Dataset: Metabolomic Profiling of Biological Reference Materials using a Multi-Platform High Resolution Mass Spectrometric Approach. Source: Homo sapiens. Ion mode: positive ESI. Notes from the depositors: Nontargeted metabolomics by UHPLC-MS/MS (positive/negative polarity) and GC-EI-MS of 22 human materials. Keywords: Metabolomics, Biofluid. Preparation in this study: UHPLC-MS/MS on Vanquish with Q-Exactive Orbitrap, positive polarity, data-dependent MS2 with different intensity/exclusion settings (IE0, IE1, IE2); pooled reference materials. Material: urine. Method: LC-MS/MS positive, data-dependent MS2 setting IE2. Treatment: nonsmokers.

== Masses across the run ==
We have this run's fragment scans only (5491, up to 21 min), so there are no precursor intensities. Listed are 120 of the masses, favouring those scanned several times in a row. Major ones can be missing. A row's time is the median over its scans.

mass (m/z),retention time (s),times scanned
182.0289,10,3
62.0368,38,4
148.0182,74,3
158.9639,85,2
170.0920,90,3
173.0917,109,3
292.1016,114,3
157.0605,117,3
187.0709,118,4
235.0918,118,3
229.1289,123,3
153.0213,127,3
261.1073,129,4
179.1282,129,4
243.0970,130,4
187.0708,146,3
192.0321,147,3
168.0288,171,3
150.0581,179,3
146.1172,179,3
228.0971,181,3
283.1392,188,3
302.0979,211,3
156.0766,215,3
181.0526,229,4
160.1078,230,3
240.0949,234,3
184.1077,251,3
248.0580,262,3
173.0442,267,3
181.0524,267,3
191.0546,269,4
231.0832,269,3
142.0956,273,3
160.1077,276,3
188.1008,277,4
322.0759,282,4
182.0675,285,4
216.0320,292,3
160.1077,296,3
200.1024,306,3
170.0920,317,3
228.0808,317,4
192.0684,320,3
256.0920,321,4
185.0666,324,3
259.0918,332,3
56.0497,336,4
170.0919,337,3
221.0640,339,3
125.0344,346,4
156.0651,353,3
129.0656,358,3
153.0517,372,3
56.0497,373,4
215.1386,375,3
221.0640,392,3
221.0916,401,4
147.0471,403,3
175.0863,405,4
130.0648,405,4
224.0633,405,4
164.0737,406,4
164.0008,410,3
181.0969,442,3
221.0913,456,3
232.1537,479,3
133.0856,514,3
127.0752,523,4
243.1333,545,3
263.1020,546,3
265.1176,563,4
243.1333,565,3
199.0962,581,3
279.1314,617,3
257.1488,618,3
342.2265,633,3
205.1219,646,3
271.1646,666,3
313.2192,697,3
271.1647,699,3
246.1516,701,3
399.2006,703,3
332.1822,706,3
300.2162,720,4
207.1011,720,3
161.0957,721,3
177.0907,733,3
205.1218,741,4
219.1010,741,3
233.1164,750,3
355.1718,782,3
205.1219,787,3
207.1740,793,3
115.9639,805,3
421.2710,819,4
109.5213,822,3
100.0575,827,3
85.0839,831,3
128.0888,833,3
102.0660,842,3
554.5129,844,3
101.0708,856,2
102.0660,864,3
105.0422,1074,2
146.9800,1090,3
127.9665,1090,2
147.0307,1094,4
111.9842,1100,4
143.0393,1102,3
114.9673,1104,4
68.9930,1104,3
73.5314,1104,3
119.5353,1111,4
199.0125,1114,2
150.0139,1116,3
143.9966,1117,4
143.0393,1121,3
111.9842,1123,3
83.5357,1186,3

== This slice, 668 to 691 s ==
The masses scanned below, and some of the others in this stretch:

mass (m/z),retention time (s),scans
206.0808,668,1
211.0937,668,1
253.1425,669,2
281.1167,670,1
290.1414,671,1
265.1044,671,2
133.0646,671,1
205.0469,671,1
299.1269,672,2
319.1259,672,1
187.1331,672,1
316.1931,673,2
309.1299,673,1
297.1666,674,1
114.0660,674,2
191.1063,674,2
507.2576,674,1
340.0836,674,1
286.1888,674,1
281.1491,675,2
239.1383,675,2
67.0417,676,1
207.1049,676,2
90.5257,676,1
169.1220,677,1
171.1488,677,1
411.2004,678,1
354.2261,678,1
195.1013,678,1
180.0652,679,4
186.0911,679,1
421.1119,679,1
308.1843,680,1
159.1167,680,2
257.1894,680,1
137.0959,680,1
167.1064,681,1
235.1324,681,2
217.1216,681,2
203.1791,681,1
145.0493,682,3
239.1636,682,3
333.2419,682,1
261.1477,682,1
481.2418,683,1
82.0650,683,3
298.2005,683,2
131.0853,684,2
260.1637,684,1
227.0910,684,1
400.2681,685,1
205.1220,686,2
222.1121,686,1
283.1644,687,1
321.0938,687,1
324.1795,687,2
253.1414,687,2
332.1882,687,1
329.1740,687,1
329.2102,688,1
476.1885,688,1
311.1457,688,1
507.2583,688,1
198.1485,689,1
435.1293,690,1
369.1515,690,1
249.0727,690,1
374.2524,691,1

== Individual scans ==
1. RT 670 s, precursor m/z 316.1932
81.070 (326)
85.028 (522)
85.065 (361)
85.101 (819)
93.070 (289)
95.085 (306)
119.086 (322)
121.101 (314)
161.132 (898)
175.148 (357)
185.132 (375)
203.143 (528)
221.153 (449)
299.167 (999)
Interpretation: Ion formula probably C16H30NO3S+.
Annotated peaks:
- 81.070 = C6H9+
- 85.028 = C4H5O2+
- 85.065 = C5H9O+
- 85.101 = C6H13+
- 93.070 = C7H9+
- 95.085 = C7H11+
- 119.086 = C9H11+
- 121.101 = C9H13+ (loss of C7H17NO3S)
- 161.132 = C12H17+
- 175.148 = C13H19+
- 185.132 = C14H17+
- 203.143 = C14H19O+
- 221.153 = C14H21O2+
- 299.167 = C16H27O3S+ (loss of NH3)

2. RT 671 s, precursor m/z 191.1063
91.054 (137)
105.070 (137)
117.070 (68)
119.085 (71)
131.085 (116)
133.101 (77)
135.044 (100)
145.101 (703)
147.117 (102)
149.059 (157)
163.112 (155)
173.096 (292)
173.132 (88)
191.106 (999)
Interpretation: The ion is C12H15O2+.
Annotated peaks:
- 91.054 = C7H7+ (loss of C5H8O2)
- 105.070 = C8H9+ (loss of C4H6O2)
- 117.070 = C9H9+ (loss of C3H6O2)
- 119.085 = C9H11+ (loss of C3H4O2)
- 131.085 = C10H11+ (loss of C2H4O2)
- 133.101 = C10H13+ (loss of C2H2O2)
- 135.044 = C8H7O2+ (loss of C4H8)
- 145.101 = C11H13+ (loss of CH2O2)
- 147.117 = C11H15+ (loss of CO2)
- 149.059 = C9H9O2+ (loss of C3H6)
- 163.112 = C11H15O+ (loss of CO)
- 173.096 = C12H13O+ (loss of H2O)
- 191.106 = C12H15O2+ precursor

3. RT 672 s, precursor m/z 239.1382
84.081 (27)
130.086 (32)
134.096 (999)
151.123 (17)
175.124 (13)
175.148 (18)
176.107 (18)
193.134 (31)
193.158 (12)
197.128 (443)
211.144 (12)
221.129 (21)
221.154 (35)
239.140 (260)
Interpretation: The ion is C12H19N2O3+. Likely class: Carboxylic acids and derivatives.
Annotated peaks:
- 134.096 = C9H12N+ (loss of C3H7NO3)
- 197.128 = C10H17N2O2+ (loss of C2H2O)
- 239.140 = C12H19N2O3+ precursor

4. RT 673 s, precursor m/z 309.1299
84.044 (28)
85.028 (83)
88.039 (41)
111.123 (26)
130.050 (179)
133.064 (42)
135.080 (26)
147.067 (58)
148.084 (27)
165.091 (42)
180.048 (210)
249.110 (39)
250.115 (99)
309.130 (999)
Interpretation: Small ions: 135.080 C9H11O+, 130.050 C5H8NO3+, 88.039 C3H6NO2+, 85.028 C4H5O2+, 84.044 C4H6NO+.

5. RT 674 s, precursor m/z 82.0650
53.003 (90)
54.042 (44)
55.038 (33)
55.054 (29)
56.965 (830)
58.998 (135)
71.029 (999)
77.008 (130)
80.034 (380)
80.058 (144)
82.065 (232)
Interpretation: The ion is C5H8N+. This ion alone may not settle the call. Some main peaks are unassigned, so the spectrum may be mixed.

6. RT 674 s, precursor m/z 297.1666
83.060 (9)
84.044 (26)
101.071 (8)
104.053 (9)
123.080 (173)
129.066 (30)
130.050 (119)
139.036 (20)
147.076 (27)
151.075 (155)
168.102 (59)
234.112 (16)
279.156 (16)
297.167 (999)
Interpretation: Small ions: 147.076 C5H11N2O3+, 84.044 C4H6NO+, 83.060 C4H7N2+.

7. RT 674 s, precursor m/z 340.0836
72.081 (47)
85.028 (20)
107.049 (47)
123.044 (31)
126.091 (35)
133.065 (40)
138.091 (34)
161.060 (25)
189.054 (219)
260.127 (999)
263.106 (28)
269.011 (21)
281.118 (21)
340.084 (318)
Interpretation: Likely formula C15H17NO6S ([M+H]+, ion C15H18NO6S+). Likely class: Organic sulfuric acids and derivatives.
Chance of each structure for C15H17NO6S [M+H]+:
- O=C(C=CC=Cc1ccc(OS(=O)(=O)O)c(O)c1)N1CCCC1 (in silico) 5%
- O=C(C=CC=Cc1ccc(O)c(OS(=O)(=O)O)c1)N1CCCC1 (in silico) 5%
- not listed 90%
Annotated peaks:
- 72.081 = C4H10N+
- 107.049 = C7H7O+
- 133.065 = C9H9O+
- 189.054 = C11H9O3+ (loss of C4H9NO3S)
- 260.127 = C15H18NO3+ (loss of SO3)
- 340.084 = C15H18NO6S+ precursor

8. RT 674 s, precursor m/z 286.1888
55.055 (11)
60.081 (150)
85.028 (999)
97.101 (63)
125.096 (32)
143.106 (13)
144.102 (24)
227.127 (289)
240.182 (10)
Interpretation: Small ions: 97.101 C7H13+, 85.028 C4H5O2+, 60.081 C3H10N+.

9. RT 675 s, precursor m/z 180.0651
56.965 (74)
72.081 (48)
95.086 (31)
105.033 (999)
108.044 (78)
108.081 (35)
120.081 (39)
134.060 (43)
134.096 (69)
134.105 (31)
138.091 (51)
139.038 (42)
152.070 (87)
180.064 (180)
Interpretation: The ion is C9H10NO3+. Likely class: Benzene and substituted derivatives.
Annotated peaks:
- 105.033 = C7H5O+ (loss of C2H5NO2)
- 108.044 = C6H6NO+ (loss of C3H4O2)
- 134.060 = C8H8NO+ (loss of CH2O2)
- 139.038 = C7H7O3+ (loss of C2H3N)
- 152.070 = C8H10NO2+ (loss of CO)
- 180.064 = C9H10NO3+ precursor

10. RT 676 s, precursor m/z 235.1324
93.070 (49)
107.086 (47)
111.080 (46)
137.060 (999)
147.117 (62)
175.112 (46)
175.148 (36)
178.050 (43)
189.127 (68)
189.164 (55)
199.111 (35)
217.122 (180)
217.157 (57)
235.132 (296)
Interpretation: The ion is C14H19O3+.
Annotated peaks:
- 93.070 = C7H9+ (loss of C7H10O3)
- 107.086 = C8H11+ (loss of C6H8O3)
- 111.080 = C7H11O+ (loss of C7H8O2)
- 137.060 = C8H9O2+ (loss of C6H10O)
- 147.117 = C11H15+ (loss of C3H4O3)
- 175.112 = C12H15O+ (loss of C2H4O2)
- 189.127 = C13H17O+ (loss of CH2O2)
- 217.122 = C14H17O2+ (loss of H2O)
- 235.132 = C14H19O3+ precursor

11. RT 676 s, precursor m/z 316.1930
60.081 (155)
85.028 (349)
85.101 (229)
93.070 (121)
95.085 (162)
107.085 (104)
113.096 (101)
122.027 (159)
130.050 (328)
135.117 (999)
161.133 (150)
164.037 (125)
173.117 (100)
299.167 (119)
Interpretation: Ion formula probably C16H30NO3S+.
Annotated peaks:
- 60.081 = C3H10N+
- 85.028 = C4H5O2+
- 85.101 = C6H13+
- 93.070 = C7H9+
- 95.085 = C7H11+
- 107.085 = C8H11+
- 113.096 = C7H13O+
- 122.027 = C3H8NO2S+ (loss of C13H22O)
- 130.050 = C5H8NO3+ (loss of C11H22S)
- 135.117 = C10H15+ (loss of C6H15NO3S)
- 161.133 = C12H17+
- 164.037 = C5H10NO3S+ (loss of C11H20)
- 173.117 = C9H17O3+ (loss of C7H13NS)
- 299.167 = C16H27O3S+ (loss of NH3)

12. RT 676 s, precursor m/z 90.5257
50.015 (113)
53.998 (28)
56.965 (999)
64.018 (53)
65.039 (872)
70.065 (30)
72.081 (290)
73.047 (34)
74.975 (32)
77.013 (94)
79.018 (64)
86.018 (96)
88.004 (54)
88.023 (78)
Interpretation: No confident match or formula.

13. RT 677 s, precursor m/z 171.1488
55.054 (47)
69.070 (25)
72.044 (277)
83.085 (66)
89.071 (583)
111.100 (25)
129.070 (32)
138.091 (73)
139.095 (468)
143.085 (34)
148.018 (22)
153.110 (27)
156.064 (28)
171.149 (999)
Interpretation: Likely formula C9H18N2O ([M+H]+, ion C9H19N2O+).
Annotated peaks:
- 55.054 = C4H7+ (loss of C5H12N2O)
- 69.070 = C5H9+ (loss of C4H10N2O)
- 72.044 = C3H6NO+ (loss of C6H13N)
- 83.085 = C6H11+ (loss of C3H8N2O)
- 89.071 = C3H9N2O+ (loss of C6H10)
- 171.149 = C9H19N2O+ precursor

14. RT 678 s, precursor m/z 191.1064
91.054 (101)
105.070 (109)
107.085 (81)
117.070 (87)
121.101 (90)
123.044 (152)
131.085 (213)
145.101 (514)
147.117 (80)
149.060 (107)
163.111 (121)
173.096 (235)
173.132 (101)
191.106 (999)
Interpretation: The ion is C12H15O2+.
Annotated peaks:
- 91.054 = C7H7+ (loss of C5H8O2)
- 105.070 = C8H9+ (loss of C4H6O2)
- 107.085 = C8H11+ (loss of C4H4O2)
- 117.070 = C9H9+ (loss of C3H6O2)
- 121.101 = C9H13+ (loss of C3H2O2)
- 123.044 = C7H7O2+ (loss of C5H8)
- 131.085 = C10H11+ (loss of C2H4O2)
- 145.101 = C11H13+ (loss of CH2O2)
- 147.117 = C11H15+ (loss of CO2)
- 149.060 = C9H9O2+ (loss of C3H6)
- 163.111 = C11H15O+ (loss of CO)
- 173.096 = C12H13O+ (loss of H2O)
- 191.106 = C12H15O2+ precursor

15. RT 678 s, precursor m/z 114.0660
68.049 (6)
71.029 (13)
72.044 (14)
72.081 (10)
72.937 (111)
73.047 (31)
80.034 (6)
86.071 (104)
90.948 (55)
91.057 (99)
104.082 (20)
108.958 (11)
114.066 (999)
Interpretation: Ion formula probably C4H8N3O+. This spectrum alone may not be enough to confirm it.

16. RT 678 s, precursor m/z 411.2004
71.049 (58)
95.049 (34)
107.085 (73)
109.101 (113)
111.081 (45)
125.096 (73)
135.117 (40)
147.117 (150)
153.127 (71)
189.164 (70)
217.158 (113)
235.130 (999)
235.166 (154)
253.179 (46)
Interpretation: Ion formula probably C21H31O8+. Some main peaks are unassigned, so the spectrum may be mixed.

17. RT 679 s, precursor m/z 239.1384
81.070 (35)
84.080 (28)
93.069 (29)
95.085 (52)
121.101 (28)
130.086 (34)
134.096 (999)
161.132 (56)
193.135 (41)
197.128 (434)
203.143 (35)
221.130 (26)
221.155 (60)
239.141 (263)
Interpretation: The ion is C12H19N2O3+. Likely class: Carboxylic acids and derivatives.
Annotated peaks:
- 95.085 = C7H11+ (loss of C5H8N2O3)
- 134.096 = C9H12N+ (loss of C3H7NO3)
- 197.128 = C10H17N2O2+ (loss of C2H2O)
- 239.141 = C12H19N2O3+ precursor

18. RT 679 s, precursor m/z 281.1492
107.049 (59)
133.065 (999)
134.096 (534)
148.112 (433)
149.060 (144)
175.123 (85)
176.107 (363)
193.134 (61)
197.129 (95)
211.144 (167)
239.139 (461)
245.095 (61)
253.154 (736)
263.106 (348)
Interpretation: Ion formula probably C14H21N2O4+.
Annotated peaks:
- 107.049 = C7H7O+ (loss of C7H14N2O3)
- 133.065 = C9H9O+ (loss of C5H12N2O3)
- 134.096 = C9H12N+ (loss of C5H9NO4)
- 148.112 = C10H14N+ (loss of C4H7NO4)
- 149.060 = C9H9O2+ (loss of C5H12N2O2)
- 175.123 = C11H15N2+ (loss of C3H6O4)
- 176.107 = C11H14NO+ (loss of C3H7NO3)
- 193.134 = C11H17N2O+ (loss of C3H4O3)
- 197.129 = C10H17N2O2+ (loss of C4H4O2)
- 211.144 = C11H19N2O2+ (loss of C3H2O2)
- 239.139 = C12H19N2O3+ (loss of C2H2O)
- 253.154 = C13H21N2O3+ (loss of CO)

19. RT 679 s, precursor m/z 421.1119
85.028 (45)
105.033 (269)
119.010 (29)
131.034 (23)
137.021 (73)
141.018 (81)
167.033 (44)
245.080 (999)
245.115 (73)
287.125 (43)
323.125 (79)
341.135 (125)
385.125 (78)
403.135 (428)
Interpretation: Likely formula C20H20O10 ([M+H]+, ion C20H21O10+).
Annotated peaks:
- 85.028 = C4H5O2+
- 105.033 = C7H5O+
- 141.018 = C6H5O4+
- 167.033 = C8H7O4+
- 245.080 = C14H13O4+ (loss of C6H8O6)

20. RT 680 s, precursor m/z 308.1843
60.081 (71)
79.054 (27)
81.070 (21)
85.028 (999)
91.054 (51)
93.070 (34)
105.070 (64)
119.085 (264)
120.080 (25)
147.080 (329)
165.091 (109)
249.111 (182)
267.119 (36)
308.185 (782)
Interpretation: Ion formula probably C17H26NO4+.
Annotated peaks:
- 60.081 = C3H10N+
- 85.028 = C4H5O2+
- 91.054 = C7H7+
- 105.070 = C8H9+
- 119.085 = C9H11+ (loss of C8H15NO4)
- 147.080 = C10H11O+ (loss of C7H15NO3)
- 165.091 = C10H13O2+ (loss of C7H13NO2)
- 249.111 = C14H17O4+ (loss of C3H9N)
- 308.185 = C17H26NO4+ precursor

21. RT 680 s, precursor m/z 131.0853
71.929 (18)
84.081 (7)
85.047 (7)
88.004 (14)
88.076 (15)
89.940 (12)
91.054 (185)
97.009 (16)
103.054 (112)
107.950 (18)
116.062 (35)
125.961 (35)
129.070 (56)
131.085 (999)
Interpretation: The ion is C10H11+.
Annotated peaks:
- 91.054 = C7H7+ (loss of C3H4)
- 103.054 = C8H7+ (loss of C2H4)
- 116.062 = C9H8+•
- 131.085 = C10H11+ precursor

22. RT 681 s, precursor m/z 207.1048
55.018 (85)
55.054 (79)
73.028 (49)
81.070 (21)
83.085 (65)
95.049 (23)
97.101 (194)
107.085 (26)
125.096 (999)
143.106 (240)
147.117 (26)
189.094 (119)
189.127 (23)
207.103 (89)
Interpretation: Likely formula C9H18O3S ([M+H]+, ion C9H19O3S+).
Chance of each structure for C9H18O3S [M+H]+:
- C[S+]([O-])CCCCCCCC(=O)O (in silico) 12%
- not listed 88%
Annotated peaks:
- 55.018 = C3H3O+
- 55.054 = C4H7+ (loss of C5H12O3S)
- 73.028 = C3H5O2+ (loss of C6H14OS)
- 83.085 = C6H11+ (loss of C3H8O3S)
- 97.101 = C7H13+ (loss of C2H6O3S)
- 125.096 = C8H13O+
- 143.106 = C8H15O2+ (loss of CH4OS)
- 189.094 = C9H17O2S+ (loss of H2O)
- 207.103 = C9H19O3S+ precursor

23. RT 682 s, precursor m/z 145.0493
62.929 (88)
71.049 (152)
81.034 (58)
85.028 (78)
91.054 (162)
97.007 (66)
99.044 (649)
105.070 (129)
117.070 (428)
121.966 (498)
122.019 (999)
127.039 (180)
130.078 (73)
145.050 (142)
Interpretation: The ion is C6H9O4+.

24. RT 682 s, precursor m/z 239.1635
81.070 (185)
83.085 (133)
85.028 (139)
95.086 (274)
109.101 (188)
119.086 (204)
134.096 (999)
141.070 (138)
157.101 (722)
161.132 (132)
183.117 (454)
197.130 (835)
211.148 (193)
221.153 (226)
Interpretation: The ion is C14H23O3+.
Chance of each structure for C14H22O3 [M+H]+:
- geranyl acetoacetate, CC(=O)CC(=O)OCC=C(C)CCC=C(C)C 17%
- CC=C1C(O)CC2C(OC(C)=O)CCCC12C 3%
- not listed 80%
Annotated peaks:
- 81.070 = C6H9+ (loss of C8H14O3)
- 83.085 = C6H11+ (loss of C8H12O3)
- 85.028 = C4H5O2+ (loss of C10H18O)
- 95.086 = C7H11+ (loss of C7H12O3)
- 109.101 = C8H13+ (loss of C6H10O3)
- 119.086 = C9H11+ (loss of C5H12O3)
- 141.070 = C11H9+
- 157.101 = C12H13+
- 161.132 = C12H17+ (loss of C2H6O3)
- 221.153 = C14H21O2+ (loss of H2O)

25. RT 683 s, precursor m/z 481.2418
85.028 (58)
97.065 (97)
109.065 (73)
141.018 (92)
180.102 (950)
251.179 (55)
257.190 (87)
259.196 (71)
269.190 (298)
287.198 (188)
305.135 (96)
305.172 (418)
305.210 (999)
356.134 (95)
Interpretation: Likely formula C25H36O9 ([M+H]+, ion C25H37O9+).

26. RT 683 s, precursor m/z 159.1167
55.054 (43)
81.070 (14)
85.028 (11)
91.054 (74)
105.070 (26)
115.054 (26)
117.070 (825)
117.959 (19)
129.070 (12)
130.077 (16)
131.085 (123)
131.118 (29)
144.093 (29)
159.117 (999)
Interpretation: The ion is C12H15+. May be an in-source fragment.
Annotated peaks:
- 55.054 = C4H7+ (loss of C8H8)
- 91.054 = C7H7+ (loss of C5H8)
- 117.070 = C9H9+ (loss of C3H6)
- 131.085 = C10H11+ (loss of C2H4)
- 159.117 = C12H15+ precursor

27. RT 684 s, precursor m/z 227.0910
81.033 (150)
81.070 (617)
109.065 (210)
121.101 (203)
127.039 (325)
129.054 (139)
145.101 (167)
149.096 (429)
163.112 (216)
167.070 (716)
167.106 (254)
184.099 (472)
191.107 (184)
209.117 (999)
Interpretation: Ion formula probably C11H15O5+. This spectrum alone may not be enough to confirm it.
Annotated peaks:
- 81.033 = C5H5O+ (loss of C6H10O4)
- 81.070 = C6H9+ (loss of C5H6O5)
- 109.065 = C7H9O+ (loss of C4H6O4)
- 121.101 = C9H13+ (loss of C2H2O5)
- 127.039 = C6H7O3+ (loss of C5H8O2)
- 129.054 = C6H9O3+ (loss of C5H6O2)
- 149.096 = C10H13O+ (loss of CH2O4)
- 167.070 = C9H11O3+ (loss of C2H4O2)

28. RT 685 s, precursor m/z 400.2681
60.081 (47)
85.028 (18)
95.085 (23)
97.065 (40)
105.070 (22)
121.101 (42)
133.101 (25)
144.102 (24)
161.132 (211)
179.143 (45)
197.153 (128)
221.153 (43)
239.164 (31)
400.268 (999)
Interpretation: A weak lead: CAR 14:2;O2, C21H37NO6, [M+H]+.
Annotated peaks:
- 60.081 = C3H10N+
- 85.028 = C4H5O2+
- 95.085 = C7H11+
- 97.065 = C6H9O+
- 105.070 = C8H9+
- 121.101 = C9H13+
- 133.101 = C10H13+
- 144.102 = C7H14NO2+
- 161.132 = C12H17+
- 179.143 = C12H19O+
- 197.153 = C12H21O2+
- 221.153 = C14H21O2+ (loss of C7H17NO4)
- 239.164 = C14H23O3+ (loss of C7H15NO3)
- 400.268 = C21H38NO6+ precursor

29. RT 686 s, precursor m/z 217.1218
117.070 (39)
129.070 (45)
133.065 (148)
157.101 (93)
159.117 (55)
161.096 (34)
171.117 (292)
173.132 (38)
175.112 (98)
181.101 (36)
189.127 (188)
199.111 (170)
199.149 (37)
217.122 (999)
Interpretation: The ion is C14H17O2+.
Annotated peaks:
- 117.070 = C9H9+ (loss of C5H8O2)
- 129.070 = C10H9+ (loss of C4H8O2)
- 133.065 = C9H9O+ (loss of C5H8O)
- 157.101 = C12H13+ (loss of C2H4O2)
- 159.117 = C12H15+ (loss of C2H2O2)
- 161.096 = C11H13O+ (loss of C3H4O)
- 171.117 = C13H15+ (loss of CH2O2)
- 173.132 = C13H17+ (loss of CO2)
- 175.112 = C12H15O+ (loss of C2H2O)
- 181.101 = C14H13+ (loss of 2 H2O)
- 189.127 = C13H17O+ (loss of CO)
- 199.111 = C14H15O+ (loss of H2O)
- 217.122 = C14H17O2+ precursor

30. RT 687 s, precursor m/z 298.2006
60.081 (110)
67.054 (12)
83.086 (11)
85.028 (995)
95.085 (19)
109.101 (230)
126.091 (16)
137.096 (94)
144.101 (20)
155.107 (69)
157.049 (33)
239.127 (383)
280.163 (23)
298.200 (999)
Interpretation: [M+H]+ of CAR 9:2, C16H27NO4 (rule-based lipid annotation).
Annotated peaks:
- 60.081 = C3H10N+
- 85.028 = C4H5O2+
- 109.101 = C8H13+ (loss of C8H15NO4)
- 137.096 = C9H13O+ (loss of C7H15NO3)
- 155.107 = C9H15O2+ (loss of C7H13NO2)
- 239.127 = C13H19O4+ (loss of C3H9N)
- 298.200 = C16H28NO4+ precursor

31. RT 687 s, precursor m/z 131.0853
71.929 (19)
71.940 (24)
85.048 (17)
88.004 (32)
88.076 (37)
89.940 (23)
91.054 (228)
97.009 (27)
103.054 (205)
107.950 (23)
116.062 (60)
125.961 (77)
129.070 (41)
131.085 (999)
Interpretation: The ion is C10H11+.
Annotated peaks:
- 91.054 = C7H7+ (loss of C3H4)
- 103.054 = C8H7+ (loss of C2H4)
- 116.062 = C9H8+•
- 131.085 = C10H11+ precursor

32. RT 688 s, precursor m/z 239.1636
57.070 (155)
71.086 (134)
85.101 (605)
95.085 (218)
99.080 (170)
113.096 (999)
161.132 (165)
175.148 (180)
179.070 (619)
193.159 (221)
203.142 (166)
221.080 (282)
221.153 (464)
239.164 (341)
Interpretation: The ion is C14H23O3+.
Annotated peaks:
- 57.070 = C4H9+ (loss of C10H14O3)
- 71.086 = C5H11+ (loss of C9H12O3)
- 85.101 = C6H13+ (loss of C8H10O3)
- 95.085 = C7H11+ (loss of C7H12O3)
- 99.080 = C6H11O+ (loss of C8H12O2)
- 113.096 = C7H13O+ (loss of C7H10O2)
- 161.132 = C12H17+ (loss of C2H6O3)
- 175.148 = C13H19+ (loss of CH2O2 + H2O)
- 193.159 = C13H21O+ (loss of CH2O2)
- 203.142 = C14H19O+ (loss of 2 H2O)
- 221.153 = C14H21O2+ (loss of H2O)
- 239.164 = C14H23O3+ precursor

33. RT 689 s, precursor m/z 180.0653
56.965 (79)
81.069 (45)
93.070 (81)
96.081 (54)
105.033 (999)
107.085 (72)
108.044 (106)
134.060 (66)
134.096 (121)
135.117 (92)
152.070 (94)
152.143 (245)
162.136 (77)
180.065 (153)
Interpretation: Likely formula C9H9NO3 ([M+H]+, ion C9H10NO3+).
Chance of each structure for C9H9NO3 [M+H]+:
- Hippuric acid, O=C(O)CNC(=O)c1ccccc1 39%
- O=C(O)CNC=C1C=CC=CC1=O 9%
- not listed 52%
Annotated peaks:
- 81.069 = C6H9+ (loss of C3HNO3)
- 93.070 = C7H9+ (loss of C2HNO3)
- 96.081 = C6H10N+ (loss of C3O3)
- 105.033 = C7H5O+ (loss of C2H5NO2)
- 108.044 = C6H6NO+ (loss of C3H4O2)
- 134.060 = C8H8NO+ (loss of CH2O2)
- 152.070 = C8H10NO2+ (loss of CO)
- 180.065 = C9H10NO3+ precursor

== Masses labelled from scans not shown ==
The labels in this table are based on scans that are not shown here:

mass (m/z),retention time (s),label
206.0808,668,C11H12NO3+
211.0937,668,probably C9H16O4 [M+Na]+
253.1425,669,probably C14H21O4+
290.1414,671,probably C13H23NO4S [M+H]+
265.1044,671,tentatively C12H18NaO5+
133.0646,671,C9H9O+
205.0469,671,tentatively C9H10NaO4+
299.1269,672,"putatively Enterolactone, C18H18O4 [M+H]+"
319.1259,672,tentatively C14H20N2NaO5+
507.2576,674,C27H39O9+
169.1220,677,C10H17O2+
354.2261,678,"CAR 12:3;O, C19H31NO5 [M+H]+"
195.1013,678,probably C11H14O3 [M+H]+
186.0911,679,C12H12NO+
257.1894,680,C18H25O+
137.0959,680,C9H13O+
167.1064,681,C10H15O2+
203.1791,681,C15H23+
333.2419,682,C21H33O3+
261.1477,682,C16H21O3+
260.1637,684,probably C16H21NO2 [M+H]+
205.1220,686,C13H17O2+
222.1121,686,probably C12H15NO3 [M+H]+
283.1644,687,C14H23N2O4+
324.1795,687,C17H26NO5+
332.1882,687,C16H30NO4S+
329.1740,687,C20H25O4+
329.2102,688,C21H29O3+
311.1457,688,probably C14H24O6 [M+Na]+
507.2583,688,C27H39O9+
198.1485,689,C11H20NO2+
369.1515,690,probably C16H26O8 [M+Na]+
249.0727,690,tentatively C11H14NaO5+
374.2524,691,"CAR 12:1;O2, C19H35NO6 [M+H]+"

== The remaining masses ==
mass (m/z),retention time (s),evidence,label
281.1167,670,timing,probably [M+H-H2O]+ of the molecule that gives 299.1269 (putatively Enterolactone)
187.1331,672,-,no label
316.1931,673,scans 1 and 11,tentatively C16H30NO3S+
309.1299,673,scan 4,no label
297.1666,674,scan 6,no label
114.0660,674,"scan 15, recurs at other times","tentatively C4H8N3O+ (perhaps background, or a peak's tail)"
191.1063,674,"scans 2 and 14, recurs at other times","C12H15O2+ (perhaps background, or a peak's tail)"
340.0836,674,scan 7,probably C15H17NO6S [M+H]+
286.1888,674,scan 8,no label
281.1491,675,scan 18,tentatively C14H21N2O4+
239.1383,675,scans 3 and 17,C12H19N2O3+
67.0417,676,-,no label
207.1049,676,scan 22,probably C9H18O3S [M+H]+
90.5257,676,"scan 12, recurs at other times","no label (perhaps background, or a peak's tail)"
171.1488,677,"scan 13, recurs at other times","probably C9H18N2O [M+H]+ (perhaps background, or a peak's tail)"
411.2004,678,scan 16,tentatively C21H31O8+ (the spectrum may be mixed)
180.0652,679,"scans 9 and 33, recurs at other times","probably C9H9NO3 [M+H]+ (perhaps background, or a peak's tail)"
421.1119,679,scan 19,probably C20H20O10 [M+H]+
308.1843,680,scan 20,tentatively C17H26NO4+
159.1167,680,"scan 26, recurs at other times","C12H15+ (perhaps background, or a peak's tail)"
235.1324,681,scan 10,C14H19O3+
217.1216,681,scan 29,C14H17O2+
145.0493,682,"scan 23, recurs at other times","probably C6H9O4+ (perhaps background, or a peak's tail)"
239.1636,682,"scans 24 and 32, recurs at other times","C14H23O3+ (perhaps background, or a peak's tail)"
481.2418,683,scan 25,probably C25H36O9 [M+H]+
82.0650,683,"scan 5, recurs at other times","probably C5H8N+ (the spectrum may be mixed) (perhaps background, or a peak's tail)"
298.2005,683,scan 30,"CAR 9:2, C16H27NO4 [M+H]+"
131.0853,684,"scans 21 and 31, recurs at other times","C10H11+ (perhaps background, or a peak's tail)"
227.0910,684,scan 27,tentatively C11H15O5+
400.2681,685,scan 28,"tentatively CAR 14:2;O2, C21H37NO6 [M+H]+"
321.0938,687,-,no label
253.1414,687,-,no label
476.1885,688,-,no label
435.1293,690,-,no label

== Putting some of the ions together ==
- At 672 s, 2 masses probably come from one molecule, putatively Enterolactone (C18H18O4): 299.1269 [M+H]+ and 281.1167 [M+H-H2O]+.